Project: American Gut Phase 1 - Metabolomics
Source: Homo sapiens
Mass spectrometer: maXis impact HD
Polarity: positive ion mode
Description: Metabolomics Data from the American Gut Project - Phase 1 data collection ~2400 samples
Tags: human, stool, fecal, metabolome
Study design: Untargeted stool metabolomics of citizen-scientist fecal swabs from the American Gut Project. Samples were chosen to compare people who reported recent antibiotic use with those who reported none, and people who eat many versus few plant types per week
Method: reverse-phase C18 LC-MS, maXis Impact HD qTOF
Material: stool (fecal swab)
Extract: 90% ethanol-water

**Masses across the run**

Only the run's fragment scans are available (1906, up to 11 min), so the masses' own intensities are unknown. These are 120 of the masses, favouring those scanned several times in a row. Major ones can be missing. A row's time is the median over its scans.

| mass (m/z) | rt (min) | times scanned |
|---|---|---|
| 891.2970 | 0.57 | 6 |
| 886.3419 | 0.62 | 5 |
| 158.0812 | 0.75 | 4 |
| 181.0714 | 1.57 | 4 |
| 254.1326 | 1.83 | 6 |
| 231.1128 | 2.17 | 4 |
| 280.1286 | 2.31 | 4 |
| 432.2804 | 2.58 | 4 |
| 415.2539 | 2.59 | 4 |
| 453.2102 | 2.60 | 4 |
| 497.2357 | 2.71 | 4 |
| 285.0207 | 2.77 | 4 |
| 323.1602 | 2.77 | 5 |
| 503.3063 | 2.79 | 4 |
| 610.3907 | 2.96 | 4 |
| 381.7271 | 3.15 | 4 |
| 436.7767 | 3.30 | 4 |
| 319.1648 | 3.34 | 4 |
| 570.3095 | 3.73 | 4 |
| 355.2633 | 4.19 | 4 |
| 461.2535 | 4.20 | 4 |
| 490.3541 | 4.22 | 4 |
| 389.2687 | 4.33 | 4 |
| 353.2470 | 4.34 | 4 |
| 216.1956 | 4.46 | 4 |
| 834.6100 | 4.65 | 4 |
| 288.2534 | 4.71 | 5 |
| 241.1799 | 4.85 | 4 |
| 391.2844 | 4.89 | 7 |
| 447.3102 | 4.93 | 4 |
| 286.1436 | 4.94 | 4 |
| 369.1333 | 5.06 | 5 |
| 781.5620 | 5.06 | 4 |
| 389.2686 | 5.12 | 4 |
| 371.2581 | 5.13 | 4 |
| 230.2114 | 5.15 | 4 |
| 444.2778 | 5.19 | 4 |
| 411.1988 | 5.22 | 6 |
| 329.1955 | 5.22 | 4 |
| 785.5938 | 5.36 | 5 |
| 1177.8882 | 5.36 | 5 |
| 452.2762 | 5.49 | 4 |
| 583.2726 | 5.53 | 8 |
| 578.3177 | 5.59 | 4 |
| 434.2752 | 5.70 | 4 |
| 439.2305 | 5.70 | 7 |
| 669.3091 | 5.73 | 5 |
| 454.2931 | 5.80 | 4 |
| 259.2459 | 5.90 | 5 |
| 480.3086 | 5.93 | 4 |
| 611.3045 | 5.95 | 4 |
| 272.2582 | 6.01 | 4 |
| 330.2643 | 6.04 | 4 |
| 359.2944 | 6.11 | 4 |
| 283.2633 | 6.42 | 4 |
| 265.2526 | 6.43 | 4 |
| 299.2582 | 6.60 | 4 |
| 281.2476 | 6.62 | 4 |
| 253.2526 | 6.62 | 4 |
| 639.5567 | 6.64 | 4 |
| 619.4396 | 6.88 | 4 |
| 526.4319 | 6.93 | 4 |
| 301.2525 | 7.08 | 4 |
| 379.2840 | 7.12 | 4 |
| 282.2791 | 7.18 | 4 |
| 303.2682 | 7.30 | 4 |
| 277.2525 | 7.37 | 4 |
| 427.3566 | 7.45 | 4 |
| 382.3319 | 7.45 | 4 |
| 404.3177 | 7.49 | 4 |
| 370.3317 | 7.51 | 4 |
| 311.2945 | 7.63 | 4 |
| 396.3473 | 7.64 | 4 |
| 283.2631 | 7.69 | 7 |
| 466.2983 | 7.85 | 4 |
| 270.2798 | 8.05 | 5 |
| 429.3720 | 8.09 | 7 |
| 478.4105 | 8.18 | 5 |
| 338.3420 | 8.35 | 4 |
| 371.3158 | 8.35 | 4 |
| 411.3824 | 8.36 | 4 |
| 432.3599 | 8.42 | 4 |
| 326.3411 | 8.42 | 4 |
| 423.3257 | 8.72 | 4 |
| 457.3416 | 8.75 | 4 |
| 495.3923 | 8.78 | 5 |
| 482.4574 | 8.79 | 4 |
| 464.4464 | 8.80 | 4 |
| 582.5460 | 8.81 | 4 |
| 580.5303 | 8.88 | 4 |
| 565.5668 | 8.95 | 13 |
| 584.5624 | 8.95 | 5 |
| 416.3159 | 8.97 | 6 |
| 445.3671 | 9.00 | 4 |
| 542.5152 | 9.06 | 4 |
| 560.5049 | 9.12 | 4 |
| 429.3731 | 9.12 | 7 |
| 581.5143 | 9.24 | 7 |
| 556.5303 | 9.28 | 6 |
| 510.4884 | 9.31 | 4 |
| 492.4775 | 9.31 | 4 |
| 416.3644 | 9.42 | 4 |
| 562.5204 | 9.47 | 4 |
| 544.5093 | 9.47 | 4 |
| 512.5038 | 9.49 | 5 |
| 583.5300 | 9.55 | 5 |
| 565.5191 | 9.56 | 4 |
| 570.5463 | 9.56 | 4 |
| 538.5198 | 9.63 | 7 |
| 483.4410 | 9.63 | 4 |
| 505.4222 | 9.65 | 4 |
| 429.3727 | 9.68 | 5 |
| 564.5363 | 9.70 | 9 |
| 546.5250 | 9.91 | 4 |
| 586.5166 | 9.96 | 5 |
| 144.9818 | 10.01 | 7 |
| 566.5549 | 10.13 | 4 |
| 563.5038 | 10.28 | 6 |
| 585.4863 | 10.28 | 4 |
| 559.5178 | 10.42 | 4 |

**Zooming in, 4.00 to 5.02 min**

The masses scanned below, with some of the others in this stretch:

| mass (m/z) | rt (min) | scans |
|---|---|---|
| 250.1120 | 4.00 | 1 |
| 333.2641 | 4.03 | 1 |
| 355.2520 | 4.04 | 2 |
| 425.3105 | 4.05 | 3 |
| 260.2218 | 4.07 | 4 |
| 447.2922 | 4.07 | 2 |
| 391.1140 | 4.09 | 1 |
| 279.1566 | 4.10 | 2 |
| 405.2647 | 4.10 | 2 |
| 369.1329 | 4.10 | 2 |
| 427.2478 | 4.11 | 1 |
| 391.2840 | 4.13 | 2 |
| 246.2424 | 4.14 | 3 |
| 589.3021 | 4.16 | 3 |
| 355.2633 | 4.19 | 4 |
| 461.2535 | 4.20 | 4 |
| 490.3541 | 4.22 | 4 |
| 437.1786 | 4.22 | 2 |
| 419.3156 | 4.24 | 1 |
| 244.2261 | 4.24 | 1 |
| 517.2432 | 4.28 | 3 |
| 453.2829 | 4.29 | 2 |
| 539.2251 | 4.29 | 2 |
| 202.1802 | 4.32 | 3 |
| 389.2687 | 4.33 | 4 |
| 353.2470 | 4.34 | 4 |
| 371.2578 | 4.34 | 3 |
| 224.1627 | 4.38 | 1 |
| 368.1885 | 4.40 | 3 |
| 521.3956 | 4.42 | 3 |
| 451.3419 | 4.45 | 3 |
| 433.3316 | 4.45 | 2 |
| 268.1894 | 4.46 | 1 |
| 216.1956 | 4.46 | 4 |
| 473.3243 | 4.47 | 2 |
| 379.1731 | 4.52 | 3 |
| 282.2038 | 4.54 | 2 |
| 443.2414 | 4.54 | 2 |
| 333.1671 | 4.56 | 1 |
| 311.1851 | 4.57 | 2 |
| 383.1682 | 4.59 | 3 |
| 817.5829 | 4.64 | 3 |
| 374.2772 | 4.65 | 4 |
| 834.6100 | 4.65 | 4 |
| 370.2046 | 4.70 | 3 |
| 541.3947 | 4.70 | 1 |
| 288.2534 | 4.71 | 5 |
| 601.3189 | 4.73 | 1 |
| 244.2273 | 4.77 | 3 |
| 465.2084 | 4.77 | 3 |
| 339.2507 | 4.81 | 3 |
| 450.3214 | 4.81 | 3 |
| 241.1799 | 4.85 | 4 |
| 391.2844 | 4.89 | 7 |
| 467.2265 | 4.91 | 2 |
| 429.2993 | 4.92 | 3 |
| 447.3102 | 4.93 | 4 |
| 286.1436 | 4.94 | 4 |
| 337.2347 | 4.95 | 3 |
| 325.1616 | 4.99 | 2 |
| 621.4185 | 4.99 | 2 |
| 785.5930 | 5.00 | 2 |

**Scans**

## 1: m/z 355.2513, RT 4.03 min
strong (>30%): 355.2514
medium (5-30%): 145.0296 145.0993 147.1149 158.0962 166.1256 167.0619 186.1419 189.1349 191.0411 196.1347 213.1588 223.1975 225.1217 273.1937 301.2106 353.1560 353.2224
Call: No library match. No confident formula.

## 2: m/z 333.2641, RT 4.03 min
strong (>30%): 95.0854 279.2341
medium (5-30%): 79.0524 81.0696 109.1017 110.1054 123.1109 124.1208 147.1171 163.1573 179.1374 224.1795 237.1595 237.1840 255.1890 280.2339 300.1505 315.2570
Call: Ion formula C18H37O5+; adduct and structure open. A better scan would help confirm this.

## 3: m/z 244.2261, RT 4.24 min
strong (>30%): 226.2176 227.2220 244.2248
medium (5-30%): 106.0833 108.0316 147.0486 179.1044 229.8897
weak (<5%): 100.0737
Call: Ion formula probably C14H30NO2+. A better scan would help confirm this.

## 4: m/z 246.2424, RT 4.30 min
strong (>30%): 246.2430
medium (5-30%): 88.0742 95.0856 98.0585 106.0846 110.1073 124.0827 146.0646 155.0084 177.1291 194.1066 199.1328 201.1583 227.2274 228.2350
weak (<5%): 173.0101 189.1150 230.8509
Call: Ion formula C14H32NO2+; adduct and structure open. A better scan would help confirm this.

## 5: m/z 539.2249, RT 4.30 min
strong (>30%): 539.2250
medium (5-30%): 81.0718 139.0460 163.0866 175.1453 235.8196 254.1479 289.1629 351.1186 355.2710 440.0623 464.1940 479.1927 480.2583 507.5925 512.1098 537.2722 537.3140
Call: Ion formula probably C28H36NaO9+. A better scan would help confirm this.

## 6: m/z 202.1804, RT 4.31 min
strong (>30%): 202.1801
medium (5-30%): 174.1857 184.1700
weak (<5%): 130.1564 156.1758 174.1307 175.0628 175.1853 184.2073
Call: Ion C11H24NO2+, likely [M+H]+ of C11H23NO2; structure open. A better scan would help confirm this.
Fragment ions: 174.1857 C10H24NO+ (CO lost); 184.1700 C11H22NO+ (H2O lost); 202.1801 C11H24NO2+ (precursor)

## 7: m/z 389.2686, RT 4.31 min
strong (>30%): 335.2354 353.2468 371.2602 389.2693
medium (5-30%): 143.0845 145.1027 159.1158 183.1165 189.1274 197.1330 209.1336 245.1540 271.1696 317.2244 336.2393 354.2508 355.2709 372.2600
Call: Tentatively 7-Ketodeoxycholic acid, CC(CCC(=O)O)C1CCC2C3C(=O)CC4CC(O)CCC4(C)C3CC(O)C12C (C24H38O5, [M+H-H2O]+).
Chance of each structure: 7-Ketodeoxycholic acid, CC(CCC(=O)O)C1CCC2C3C(=O)CC4CC(O)CCC4(C)C3CC(O)C12C as [M+H-H2O]+ 0.69; CC(CCC(=O)O)C1CCC2C3=CCC4CC(O)CCC4(C)C3=CC(O)C21C as [M+H]+ 0.04; other 0.27
Fragment ions: 143.0845 C11H11+; 159.1158 C12H15+; 183.1165 C14H15+; 189.1274 C13H17O+; 197.1330 C15H17+; 245.1540 C16H21O2+; 271.1696 C18H23O2+; 335.2354 C24H31O+ (3 H2O lost); 353.2468 C24H33O2+ (2 H2O lost); 389.2693 C24H37O4+ (precursor)

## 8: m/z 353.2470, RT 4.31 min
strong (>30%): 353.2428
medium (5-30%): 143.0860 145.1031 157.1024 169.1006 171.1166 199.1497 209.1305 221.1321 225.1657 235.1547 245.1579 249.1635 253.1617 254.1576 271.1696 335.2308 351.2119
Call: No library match. No confident formula. By mass alone: 171.1166 C13H15+, 169.1006 C13H13+.

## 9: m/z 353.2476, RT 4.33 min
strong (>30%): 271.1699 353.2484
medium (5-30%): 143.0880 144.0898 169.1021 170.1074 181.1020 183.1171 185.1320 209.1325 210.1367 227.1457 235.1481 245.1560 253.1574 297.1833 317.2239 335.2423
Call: Ion formula C24H33O2+; adduct and structure open. A better scan would help confirm this.

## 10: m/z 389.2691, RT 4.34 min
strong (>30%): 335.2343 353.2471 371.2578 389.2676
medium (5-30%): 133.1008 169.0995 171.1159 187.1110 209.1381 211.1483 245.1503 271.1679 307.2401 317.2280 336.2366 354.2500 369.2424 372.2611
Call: Tentatively 7-Ketodeoxycholic acid, CC(CCC(=O)O)C1CCC2C3C(=O)CC4CC(O)CCC4(C)C3CC(O)C12C (C24H38O5, [M+H-H2O]+). Class: Steroids and steroid derivatives.
Chance of each structure: 7-Ketodeoxycholic acid, CC(CCC(=O)O)C1CCC2C3C(=O)CC4CC(O)CCC4(C)C3CC(O)C12C as [M+H-H2O]+ 0.70; CC(CCC(=O)O)C1CCC2C3=CCC4CC(O)CCC4(C)C3=CC(O)C21C as [M+H]+ 0.04; other 0.26
Fragment ions: 133.1008 C10H13+; 171.1159 C13H15+; 187.1110 C13H15O+; 211.1483 C16H19+; 271.1679 C18H23O2+; 353.2471 C24H33O2+ (2 H2O lost); 371.2578 C24H35O3+ (H2O lost); 389.2676 C24H37O4+ (precursor)

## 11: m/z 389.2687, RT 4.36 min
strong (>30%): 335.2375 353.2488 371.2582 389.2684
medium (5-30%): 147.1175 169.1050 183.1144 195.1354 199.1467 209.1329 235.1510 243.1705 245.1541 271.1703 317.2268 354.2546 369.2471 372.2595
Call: Ion formula C24H37O4+; adduct and structure open. A better scan would help confirm this.
Chance of each structure: 3,12-Diketocholanic acid, CC(CCC(=O)O)C1CCC2C3CCC4CC(=O)CCC4(C)C3CC(=O)C12C as [M+H]+ 0.09; 3beta-Hydroxy-11-oxo-5beta-chol-8-en-24-oic Acid, CC(CCC(=O)O)C1CCC2C3=C(C(=O)CC21C)C1(C)CCC(O)CC1CC3 as [M+H]+ 0.05; CC(CCC(=O)O)C1CCC2C3C(O)C(O)C4CC(O)CCC4(C)C3CC(O)C12C as [M+H-2H2O]+ 0.03; 7-Ketodeoxycholic acid, CC(CCC(=O)O)C1CCC2C3C(=O)CC4CC(O)CCC4(C)C3CC(O)C12C as [M+H-H2O]+ 0.03; other 0.80
Fragment ions: 147.1175 C11H15+; 209.1329 C16H17+; 245.1541 C16H21O2+; 317.2268 C24H29+; 335.2375 C24H31O+ (3 H2O lost); 371.2582 C24H35O3+ (H2O lost); 389.2684 C24H37O4+ (precursor)

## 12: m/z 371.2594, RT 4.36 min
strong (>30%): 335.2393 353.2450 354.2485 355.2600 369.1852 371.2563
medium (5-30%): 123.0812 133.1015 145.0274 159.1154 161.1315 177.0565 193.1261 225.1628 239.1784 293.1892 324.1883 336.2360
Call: Ion formula C24H35O3+; adduct and structure open. A better scan would help confirm this.

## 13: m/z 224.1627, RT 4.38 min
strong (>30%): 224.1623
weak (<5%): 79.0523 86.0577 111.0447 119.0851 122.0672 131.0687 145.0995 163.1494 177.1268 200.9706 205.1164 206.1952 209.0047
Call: Appears at about the same time as scan 6, and the two masses fit one molecule, C11H23NO2, as [M+H]+ there and [M+Na]+ here. The ion is then C11H23NNaO2+.

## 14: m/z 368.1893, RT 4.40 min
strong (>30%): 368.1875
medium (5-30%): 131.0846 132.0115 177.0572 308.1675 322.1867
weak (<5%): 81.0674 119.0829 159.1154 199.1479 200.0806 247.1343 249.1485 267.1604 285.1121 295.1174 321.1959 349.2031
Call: Ion formula probably C19H30NO4S+.

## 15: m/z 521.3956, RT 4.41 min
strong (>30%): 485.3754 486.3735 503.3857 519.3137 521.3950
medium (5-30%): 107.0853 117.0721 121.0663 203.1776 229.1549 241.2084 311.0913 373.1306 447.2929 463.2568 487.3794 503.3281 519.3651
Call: Ion formula probably C30H53N2O5+.

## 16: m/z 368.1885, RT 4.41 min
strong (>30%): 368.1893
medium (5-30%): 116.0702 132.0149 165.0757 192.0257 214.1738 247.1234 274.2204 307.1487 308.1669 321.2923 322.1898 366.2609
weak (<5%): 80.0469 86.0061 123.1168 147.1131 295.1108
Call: Ion formula probably C19H30NO4S+. A better scan would help confirm this.

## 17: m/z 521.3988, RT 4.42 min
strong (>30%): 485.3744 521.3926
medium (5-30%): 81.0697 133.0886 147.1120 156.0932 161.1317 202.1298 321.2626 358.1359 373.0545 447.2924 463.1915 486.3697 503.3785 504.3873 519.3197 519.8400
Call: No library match. No confident formula. By mass alone: 161.1317 C12H17+, 147.1120 C6H15N2O2+, 81.0697 C6H9+.

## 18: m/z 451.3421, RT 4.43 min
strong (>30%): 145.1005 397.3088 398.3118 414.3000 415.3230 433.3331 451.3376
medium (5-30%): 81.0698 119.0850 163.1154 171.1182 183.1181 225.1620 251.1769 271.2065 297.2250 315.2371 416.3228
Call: Ion formula C27H47O5+; adduct and structure open.

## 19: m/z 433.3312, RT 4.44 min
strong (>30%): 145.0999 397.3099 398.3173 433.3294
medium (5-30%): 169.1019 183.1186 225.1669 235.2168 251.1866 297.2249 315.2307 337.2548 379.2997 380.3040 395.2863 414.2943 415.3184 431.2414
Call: Ion formula C27H45O4+; adduct and structure open.

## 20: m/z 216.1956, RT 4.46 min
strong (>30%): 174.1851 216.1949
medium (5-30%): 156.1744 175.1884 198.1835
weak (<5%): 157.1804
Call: Ion C12H26NO2+, likely [M+H]+ of C12H25NO2; structure open. A better scan would help confirm this.
Chance of each structure for C12H25NO2 [M+H]+: CC(=O)NCCCCCCCCCCO (in silico) 0.13; CCCCCCCCN(CCO)C(C)=O (in silico) 0.04; other 0.83
Fragment ions: 156.1744 C10H22N+ (C2H4O2 lost); 174.1851 C10H24NO+ (C2H2O lost); 216.1949 C12H26NO2+ (precursor)

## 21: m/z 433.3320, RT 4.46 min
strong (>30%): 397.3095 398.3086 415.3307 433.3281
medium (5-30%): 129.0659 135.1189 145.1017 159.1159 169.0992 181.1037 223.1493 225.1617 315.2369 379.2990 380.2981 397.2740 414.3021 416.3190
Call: Ion formula probably C27H45O4+.

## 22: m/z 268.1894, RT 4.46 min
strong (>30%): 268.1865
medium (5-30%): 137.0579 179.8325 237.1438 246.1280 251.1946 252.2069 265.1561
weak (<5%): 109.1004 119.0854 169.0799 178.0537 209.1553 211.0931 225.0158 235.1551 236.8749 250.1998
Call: Ion formula probably C13H27NNaO3+. Another ion of the same compound would help confirm this.

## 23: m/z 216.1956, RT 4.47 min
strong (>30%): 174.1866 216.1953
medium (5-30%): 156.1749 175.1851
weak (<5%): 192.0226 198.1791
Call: Ion formula C12H26NO2+; adduct and structure open. A better scan would help confirm this.

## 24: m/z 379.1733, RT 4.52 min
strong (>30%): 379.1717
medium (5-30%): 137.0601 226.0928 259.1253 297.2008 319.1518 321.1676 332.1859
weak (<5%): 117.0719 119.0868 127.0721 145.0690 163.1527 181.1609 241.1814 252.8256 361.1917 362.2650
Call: Ion formula C18H28NaO7+; adduct and structure open. A better scan would help confirm this.

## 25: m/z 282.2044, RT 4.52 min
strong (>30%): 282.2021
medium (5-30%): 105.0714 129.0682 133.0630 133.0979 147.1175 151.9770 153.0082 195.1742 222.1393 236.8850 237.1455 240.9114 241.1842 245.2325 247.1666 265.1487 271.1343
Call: Ion formula probably C14H29NNaO3+. Another ion of the same compound would help confirm this.

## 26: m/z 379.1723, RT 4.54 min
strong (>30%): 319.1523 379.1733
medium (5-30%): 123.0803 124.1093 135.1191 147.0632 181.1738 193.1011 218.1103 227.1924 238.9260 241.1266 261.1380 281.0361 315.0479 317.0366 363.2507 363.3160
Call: Ion formula probably C18H28NaO7+. A better scan would help confirm this.

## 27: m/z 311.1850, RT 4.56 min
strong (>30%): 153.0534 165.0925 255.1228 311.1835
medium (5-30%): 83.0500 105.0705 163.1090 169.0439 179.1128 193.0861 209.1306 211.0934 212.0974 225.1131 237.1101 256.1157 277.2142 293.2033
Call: Ion formula probably C17H27O5+.

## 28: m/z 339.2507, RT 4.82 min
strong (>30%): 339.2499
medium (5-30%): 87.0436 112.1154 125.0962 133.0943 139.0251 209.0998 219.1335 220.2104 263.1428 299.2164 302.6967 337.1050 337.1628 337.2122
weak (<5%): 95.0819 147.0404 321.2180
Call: Ion formula C18H36NaO4+; adduct and structure open. Another ion of the same compound would help confirm this.

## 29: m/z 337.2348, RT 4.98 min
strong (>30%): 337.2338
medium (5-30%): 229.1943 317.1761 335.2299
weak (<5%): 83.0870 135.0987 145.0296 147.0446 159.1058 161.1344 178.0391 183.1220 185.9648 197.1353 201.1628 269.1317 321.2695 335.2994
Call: Ion formula probably C18H34NaO4+. A better scan would help confirm this.

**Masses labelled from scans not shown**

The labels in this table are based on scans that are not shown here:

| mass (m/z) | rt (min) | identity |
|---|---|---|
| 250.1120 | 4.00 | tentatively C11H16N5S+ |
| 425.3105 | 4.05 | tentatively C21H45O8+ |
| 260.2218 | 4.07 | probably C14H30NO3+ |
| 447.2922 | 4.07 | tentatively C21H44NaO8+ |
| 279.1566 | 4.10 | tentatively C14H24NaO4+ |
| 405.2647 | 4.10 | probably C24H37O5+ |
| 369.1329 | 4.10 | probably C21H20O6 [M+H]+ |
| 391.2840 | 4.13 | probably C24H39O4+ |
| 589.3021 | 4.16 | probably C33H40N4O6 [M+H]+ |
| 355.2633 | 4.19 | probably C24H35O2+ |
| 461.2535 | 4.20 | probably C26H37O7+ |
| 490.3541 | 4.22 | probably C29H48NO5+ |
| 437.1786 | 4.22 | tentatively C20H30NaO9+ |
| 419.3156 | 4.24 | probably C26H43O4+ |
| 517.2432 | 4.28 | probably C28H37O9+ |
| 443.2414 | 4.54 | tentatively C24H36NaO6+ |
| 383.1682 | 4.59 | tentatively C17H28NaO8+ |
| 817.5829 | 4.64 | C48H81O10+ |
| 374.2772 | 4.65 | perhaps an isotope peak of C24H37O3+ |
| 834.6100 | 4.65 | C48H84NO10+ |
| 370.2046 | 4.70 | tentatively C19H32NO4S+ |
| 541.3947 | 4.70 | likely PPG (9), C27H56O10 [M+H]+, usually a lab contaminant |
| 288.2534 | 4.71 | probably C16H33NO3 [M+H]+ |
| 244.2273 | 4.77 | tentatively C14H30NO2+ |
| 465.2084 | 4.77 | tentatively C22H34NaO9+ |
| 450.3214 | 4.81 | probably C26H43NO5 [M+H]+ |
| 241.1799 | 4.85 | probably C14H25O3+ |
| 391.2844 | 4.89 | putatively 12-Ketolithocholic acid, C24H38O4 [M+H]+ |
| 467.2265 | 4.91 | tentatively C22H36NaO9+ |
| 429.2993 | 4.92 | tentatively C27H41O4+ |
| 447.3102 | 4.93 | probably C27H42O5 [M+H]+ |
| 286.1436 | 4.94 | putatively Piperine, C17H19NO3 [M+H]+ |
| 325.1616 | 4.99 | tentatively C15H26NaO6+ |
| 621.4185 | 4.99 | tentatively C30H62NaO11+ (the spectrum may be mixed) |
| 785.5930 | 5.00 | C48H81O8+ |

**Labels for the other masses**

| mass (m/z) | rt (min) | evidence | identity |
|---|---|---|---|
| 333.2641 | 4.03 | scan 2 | probably C18H37O5+ |
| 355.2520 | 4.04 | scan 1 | unknown |
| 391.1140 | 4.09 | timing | probably [M+Na]+ of the molecule that gives 369.1329 (C21H20O6) |
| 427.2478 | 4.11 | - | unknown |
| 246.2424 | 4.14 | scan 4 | probably C14H32NO2+ |
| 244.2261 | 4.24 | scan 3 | tentatively C14H30NO2+ |
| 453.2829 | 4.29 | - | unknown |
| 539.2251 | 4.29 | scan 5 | tentatively C28H36NaO9+ |
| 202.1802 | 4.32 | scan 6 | probably C11H23NO2 [M+H]+ |
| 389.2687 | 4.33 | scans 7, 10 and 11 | tentatively 7-Ketodeoxycholic acid, C24H38O5 [M+H-H2O]+ |
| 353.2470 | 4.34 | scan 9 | probably C24H33O2+ |
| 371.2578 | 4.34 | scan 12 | probably C24H35O3+ |
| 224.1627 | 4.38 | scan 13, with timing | probably [M+Na]+ of the molecule that gives 202.1802 (C11H23NO2) |
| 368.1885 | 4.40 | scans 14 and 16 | tentatively C19H30NO4S+ |
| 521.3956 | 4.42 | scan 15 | tentatively C30H53N2O5+ |
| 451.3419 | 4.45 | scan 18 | probably C27H47O5+ |
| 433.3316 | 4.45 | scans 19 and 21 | probably C27H45O4+ |
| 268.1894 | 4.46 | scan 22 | tentatively C13H27NNaO3+ |
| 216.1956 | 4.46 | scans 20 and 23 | probably C12H25NO2 [M+H]+ |
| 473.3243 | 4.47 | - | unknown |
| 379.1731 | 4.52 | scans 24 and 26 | probably C18H28NaO7+ |
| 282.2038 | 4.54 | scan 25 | tentatively C14H29NNaO3+ |
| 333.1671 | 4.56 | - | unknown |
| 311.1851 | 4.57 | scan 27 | tentatively C17H27O5+ |
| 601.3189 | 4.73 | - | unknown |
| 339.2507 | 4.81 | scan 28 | probably C18H36NaO4+ |
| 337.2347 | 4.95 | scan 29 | tentatively C18H34NaO4+ |

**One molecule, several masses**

- At 4.10 min, 2 masses probably come from one molecule, C21H20O6: 369.1329 [M+H]+ and 391.1140 [M+Na]+.
- At 4.32 min, 2 masses probably come from one molecule, C11H23NO2: 202.1802 [M+H]+ and 224.1627 [M+Na]+.